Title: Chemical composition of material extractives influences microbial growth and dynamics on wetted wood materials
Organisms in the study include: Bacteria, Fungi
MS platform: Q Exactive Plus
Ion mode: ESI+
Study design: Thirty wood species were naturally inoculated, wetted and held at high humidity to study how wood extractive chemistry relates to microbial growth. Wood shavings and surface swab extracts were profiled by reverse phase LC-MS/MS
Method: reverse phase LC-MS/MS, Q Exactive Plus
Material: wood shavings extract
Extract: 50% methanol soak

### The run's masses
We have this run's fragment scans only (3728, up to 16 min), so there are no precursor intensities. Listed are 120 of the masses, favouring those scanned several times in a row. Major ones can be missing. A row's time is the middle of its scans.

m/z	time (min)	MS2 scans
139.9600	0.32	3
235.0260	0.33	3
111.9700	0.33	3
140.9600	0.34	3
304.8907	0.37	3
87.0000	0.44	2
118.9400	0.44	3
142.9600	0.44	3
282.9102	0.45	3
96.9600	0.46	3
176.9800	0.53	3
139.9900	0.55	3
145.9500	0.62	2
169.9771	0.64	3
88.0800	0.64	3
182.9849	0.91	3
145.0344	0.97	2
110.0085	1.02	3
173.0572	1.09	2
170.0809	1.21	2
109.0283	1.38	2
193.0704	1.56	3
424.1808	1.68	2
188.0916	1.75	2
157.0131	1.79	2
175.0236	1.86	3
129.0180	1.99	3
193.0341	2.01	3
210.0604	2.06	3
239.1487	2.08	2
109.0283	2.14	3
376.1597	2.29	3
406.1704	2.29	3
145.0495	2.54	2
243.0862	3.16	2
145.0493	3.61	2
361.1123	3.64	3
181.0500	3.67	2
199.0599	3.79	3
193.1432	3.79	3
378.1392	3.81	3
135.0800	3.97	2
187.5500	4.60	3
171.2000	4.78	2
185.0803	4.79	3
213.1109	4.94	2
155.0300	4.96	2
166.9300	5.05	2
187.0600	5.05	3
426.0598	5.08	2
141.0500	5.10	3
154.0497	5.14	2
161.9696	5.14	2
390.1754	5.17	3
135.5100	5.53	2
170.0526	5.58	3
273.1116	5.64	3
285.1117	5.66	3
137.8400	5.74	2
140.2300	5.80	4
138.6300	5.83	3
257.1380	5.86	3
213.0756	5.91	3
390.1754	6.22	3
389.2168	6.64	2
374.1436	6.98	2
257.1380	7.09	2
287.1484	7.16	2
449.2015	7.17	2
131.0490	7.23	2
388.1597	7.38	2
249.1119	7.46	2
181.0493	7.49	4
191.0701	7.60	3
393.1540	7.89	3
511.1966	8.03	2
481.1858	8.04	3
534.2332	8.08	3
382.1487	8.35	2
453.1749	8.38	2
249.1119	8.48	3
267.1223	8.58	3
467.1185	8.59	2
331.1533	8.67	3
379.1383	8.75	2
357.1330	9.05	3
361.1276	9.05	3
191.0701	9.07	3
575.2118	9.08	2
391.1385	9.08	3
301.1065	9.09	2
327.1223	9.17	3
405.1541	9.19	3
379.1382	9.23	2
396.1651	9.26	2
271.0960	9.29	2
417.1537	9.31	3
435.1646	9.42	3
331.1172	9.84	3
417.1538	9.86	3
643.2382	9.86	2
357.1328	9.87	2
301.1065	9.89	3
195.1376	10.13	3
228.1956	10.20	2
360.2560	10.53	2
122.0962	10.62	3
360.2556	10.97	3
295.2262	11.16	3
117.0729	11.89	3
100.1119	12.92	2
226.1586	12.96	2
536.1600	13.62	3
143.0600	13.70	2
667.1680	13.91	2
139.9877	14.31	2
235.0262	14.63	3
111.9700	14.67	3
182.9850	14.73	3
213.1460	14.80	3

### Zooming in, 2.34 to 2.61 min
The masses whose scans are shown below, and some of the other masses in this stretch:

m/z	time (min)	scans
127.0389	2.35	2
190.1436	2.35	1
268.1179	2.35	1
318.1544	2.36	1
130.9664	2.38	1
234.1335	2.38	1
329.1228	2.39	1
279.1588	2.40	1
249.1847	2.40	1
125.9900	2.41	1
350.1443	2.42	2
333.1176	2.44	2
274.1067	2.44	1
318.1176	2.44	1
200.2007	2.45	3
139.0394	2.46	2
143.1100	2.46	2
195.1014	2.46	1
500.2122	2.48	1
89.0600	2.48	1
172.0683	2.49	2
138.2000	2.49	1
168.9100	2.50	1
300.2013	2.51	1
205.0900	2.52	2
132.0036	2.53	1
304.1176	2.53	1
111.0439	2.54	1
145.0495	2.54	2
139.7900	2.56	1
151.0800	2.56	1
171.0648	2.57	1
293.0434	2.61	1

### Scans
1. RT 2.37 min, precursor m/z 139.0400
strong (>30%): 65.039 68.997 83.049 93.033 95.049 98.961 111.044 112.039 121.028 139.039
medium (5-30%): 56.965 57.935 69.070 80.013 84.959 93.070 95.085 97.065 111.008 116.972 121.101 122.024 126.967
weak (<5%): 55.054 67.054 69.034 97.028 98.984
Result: Losses from the precursor: H2O to 121.028, CO2 to 95.049, CH2O2 to 93.033, C2H2O3 to 65.039. Fragments with one fitting formula: 111.008 C5H3O3+, 95.049 C6H7O+, 93.033 C6H5O+, 65.039 C5H5+.

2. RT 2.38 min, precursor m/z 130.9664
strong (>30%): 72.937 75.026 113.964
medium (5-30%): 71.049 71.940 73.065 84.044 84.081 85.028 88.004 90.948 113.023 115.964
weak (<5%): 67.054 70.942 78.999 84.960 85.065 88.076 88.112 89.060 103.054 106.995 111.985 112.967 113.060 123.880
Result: Reads as iron adduct ion (FeC2H5NO2+).

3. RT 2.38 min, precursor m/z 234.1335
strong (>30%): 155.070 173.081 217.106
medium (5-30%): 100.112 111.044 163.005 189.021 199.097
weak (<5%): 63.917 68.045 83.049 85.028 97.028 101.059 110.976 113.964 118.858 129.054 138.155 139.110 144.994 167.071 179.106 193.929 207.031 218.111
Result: The ion is C10H20NO5+.
Fragment ions: 111.044 = C6H7O2+; 155.070 = C8H11O3+; 173.081 = C8H13O4+ (loss of C2H7NO); 199.097 = C10H15O4+ (loss of H2O + NH3); 217.106 = C10H17O5+ (loss of NH3)

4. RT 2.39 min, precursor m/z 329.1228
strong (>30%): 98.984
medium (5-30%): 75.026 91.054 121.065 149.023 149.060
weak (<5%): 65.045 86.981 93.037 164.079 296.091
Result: Tentative composition C15H21O8+. Another ion of the same compound would help confirm this. Much of the strong signal is not assigned to this ion.

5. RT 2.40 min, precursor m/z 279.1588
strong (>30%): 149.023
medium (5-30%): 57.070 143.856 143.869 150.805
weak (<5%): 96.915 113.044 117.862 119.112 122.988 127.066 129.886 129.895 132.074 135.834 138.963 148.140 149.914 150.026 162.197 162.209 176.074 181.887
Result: C16H23O4+; most likely C16H22O4 as [M+H]+. No structure assigned. Likely class: Benzene and substituted derivatives.
Structure candidates for C16H22O4 [M+H]+, most likely first: Dibutyl phthalate, CCCCOC(=O)c1ccccc1C(=O)OCCCC (0.43); Diisobutyl phthalate, CC(C)COC(=O)c1ccccc1C(=O)OCC(C)C (0.08); MEHP, CCCCC(CC)COC(=O)c1ccccc1C(=O)O (0.04); Octyl hydrogen phthalate, CCCCCCCCOC(=O)c1ccccc1C(=O)O (0.04); something else (0.41)
Fragment ions: 57.070 = C4H9+; 149.023 = C8H5O3+

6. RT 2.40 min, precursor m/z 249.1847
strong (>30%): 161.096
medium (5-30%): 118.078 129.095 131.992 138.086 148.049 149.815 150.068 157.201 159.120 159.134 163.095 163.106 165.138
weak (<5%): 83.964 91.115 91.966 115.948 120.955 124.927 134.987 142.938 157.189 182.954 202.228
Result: C16H25O2+; most likely C16H24O2 as [M+H]+. No structure assigned.
Fragment ions: 118.078 = C9H10+•; 161.096 = C11H13O+ (loss of C5H12O)

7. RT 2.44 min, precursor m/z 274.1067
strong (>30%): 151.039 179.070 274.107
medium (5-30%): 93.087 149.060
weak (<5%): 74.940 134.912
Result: Ranked ion formulas (unconfirmed): C15H16NO4+, score 0.89. Top candidate: [M+H]+ of C15H15NO4. If C15H16NO4+: assigned product ions: 179.070 C10H11O3+, 151.039 C8H7O3+, 149.060 C9H9O2+.

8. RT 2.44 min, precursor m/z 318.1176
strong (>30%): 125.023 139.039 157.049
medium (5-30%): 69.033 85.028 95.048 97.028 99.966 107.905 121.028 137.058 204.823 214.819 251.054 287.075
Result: Tentative composition C13H20NO8+.
Fragment ions: 69.033 = C4H5O+; 85.028 = C4H5O2+; 95.048 = C6H7O+; 97.028 = C5H5O2+; 121.028 = C7H5O2+; 125.023 = C6H5O3+; 139.039 = C7H7O3+; 157.049 = C7H9O4+; 251.054 = C12H11O6+; 287.075 = C12H15O8+ (loss of CH5N)

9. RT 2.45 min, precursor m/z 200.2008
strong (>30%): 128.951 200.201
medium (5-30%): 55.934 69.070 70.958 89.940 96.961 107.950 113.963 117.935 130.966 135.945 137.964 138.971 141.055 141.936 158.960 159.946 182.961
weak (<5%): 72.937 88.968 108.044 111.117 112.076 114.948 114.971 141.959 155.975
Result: The ion is C12H26NO+. This scan alone may not settle the call. Much of the strong signal is not assigned to this ion.

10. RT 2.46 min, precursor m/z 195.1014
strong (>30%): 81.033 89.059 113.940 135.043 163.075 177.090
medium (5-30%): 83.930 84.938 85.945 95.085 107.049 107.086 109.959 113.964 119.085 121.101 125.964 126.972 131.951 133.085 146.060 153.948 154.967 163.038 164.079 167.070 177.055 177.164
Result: C11H15O3+; most likely C11H14O3 as [M+H]+. No structure assigned.
Fragment ions: 81.033 = C5H5O+; 95.085 = C7H11+; 107.049 = C7H7O+ (loss of C4H8O2); 107.086 = C8H11+ (loss of C3H4O3); 119.085 = C9H11+ (loss of C2H4O3); 121.101 = C9H13+ (loss of C2H2O3); 135.043 = C8H7O2+ (loss of C3H8O); 163.075 = C10H11O2+ (loss of CH4O); 167.070 = C9H11O3+ (loss of C2H4); 177.090 = C11H13O2+ (loss of H2O)

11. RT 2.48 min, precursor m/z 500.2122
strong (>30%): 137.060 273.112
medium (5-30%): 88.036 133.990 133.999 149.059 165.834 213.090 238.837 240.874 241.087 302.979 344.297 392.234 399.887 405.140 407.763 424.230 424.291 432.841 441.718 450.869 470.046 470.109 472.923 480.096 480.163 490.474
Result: Tentative composition C23H34NO11+.

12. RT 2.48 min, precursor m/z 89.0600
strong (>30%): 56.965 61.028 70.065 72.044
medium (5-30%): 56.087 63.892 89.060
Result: Losses from the precursor: C2H4 to 61.028. Fragments with one fitting formula: 61.028 C2H5O2+.

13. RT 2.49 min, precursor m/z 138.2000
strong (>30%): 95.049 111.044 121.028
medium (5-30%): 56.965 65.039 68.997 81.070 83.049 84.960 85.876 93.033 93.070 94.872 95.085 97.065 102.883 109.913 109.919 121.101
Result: Unassigned.

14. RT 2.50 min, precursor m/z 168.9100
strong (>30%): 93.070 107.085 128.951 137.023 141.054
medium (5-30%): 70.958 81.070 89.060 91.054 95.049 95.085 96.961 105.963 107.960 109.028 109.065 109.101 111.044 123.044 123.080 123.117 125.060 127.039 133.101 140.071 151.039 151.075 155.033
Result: No annotation.

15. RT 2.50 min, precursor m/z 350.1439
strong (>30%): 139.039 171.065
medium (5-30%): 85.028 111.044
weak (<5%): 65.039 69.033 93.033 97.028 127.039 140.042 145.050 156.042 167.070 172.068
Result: C14H24NO9+; most likely C14H20O9 as [M+NH4]+. No structure assigned. Likely class: Organooxygen compounds.
Structure candidates for C14H20O9 [M+NH4]+, most likely first: Koaburaside, COc1cc(OC2OC(CO)C(O)C(O)C2O)cc(OC)c1O (0.23); Leonuriside A, COc1cc(O)cc(OC)c1OC1OC(CO)C(O)C(O)C1O (0.10); COc1ccc(O)c(OC2OC(CO)C(O)C(O)C2O)c1OC (0.05); something else (0.62)
Fragment ions: 85.028 = C4H5O2+; 111.044 = C6H7O2+; 139.039 = C7H7O3+; 171.065 = C8H11O4+

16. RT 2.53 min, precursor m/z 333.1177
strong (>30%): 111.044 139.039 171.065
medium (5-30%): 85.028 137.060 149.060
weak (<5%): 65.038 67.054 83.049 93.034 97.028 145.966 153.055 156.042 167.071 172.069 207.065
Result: Elutes with scan 15, and the two masses fit one molecule, C14H20O9, as [M+NH4]+ there and [M+H]+ here. The ion is then C14H21O9+.
Fragment ions: 85.028 = C4H5O2+; 111.044 = C6H7O2+; 137.060 = C8H9O2+; 139.039 = C7H7O3+; 149.060 = C9H9O2+; 171.065 = C8H11O4+

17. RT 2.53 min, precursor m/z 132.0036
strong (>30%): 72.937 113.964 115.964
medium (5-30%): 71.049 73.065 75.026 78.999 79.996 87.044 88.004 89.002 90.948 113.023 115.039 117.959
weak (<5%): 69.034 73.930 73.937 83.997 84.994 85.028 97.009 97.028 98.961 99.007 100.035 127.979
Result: No annotation.

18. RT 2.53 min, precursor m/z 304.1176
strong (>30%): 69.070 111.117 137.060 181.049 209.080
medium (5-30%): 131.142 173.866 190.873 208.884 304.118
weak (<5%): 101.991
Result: Reads as metal adduct ion.

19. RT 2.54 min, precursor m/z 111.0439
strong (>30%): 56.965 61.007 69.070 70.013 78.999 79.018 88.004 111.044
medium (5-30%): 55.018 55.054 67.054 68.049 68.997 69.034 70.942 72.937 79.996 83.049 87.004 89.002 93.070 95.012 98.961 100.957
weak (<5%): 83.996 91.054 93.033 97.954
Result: C6H7O2+; most likely C6H6O2 as [M+H]+. No structure assigned. Much of the strong signal is not assigned to this ion.

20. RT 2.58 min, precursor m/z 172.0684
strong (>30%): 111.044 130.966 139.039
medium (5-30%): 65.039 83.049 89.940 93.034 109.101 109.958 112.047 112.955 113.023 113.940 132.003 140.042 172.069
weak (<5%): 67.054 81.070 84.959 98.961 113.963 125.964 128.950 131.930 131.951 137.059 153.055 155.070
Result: C8H11O4+; most likely C8H10O4 as [M+H]+. No structure assigned. The selected precursor is its M+1 isotope peak.

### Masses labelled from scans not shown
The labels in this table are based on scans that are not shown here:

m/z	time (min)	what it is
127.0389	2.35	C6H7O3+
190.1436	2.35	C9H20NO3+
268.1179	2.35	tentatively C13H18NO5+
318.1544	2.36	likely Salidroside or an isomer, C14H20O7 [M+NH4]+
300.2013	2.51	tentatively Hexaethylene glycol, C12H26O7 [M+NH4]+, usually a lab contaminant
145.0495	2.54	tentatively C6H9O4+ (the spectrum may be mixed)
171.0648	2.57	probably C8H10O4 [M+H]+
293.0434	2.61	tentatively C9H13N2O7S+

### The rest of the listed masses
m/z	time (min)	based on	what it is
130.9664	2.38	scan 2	probably an iron adduct ion
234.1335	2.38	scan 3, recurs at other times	C10H20NO5+ (perhaps background, or a peak's tail)
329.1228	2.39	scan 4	tentatively C15H21O8+ (the spectrum may be mixed)
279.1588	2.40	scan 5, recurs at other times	probably C16H22O4 [M+H]+ (perhaps background, or a peak's tail)
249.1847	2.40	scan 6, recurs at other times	probably C16H24O2 [M+H]+ (perhaps background, or a peak's tail)
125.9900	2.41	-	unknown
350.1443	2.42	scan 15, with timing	probably [M+NH4]+ of the molecule that gives 333.1176 (C14H20O9)
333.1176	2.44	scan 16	probably C14H20O9 [M+H]+
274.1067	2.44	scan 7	unknown
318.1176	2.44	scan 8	tentatively C13H20NO8+
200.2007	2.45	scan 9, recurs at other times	probably C12H26NO+ (the spectrum may be mixed) (perhaps background, or a peak's tail)
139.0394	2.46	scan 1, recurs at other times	unknown (perhaps background, or a peak's tail)
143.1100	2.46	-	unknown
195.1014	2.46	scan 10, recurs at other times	probably C11H14O3 [M+H]+ (perhaps background, or a peak's tail)
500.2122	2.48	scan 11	tentatively C23H34NO11+
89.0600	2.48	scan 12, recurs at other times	unknown (perhaps background, or a peak's tail)
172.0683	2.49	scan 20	perhaps an isotope peak of C8H11O4+
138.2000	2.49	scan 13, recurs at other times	unknown (perhaps background, or a peak's tail)
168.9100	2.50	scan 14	unknown
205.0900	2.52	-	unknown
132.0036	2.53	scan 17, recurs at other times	unknown (perhaps background, or a peak's tail)
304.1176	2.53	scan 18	probably a metal adduct ion
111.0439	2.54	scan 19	probably C6H6O2 [M+H]+ (the spectrum may be mixed)
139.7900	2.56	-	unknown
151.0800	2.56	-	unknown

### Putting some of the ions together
- At 2.44 min, 2 masses probably come from one molecule, C14H20O9: 333.1176 [M+H]+ and 350.1443 [M+NH4]+.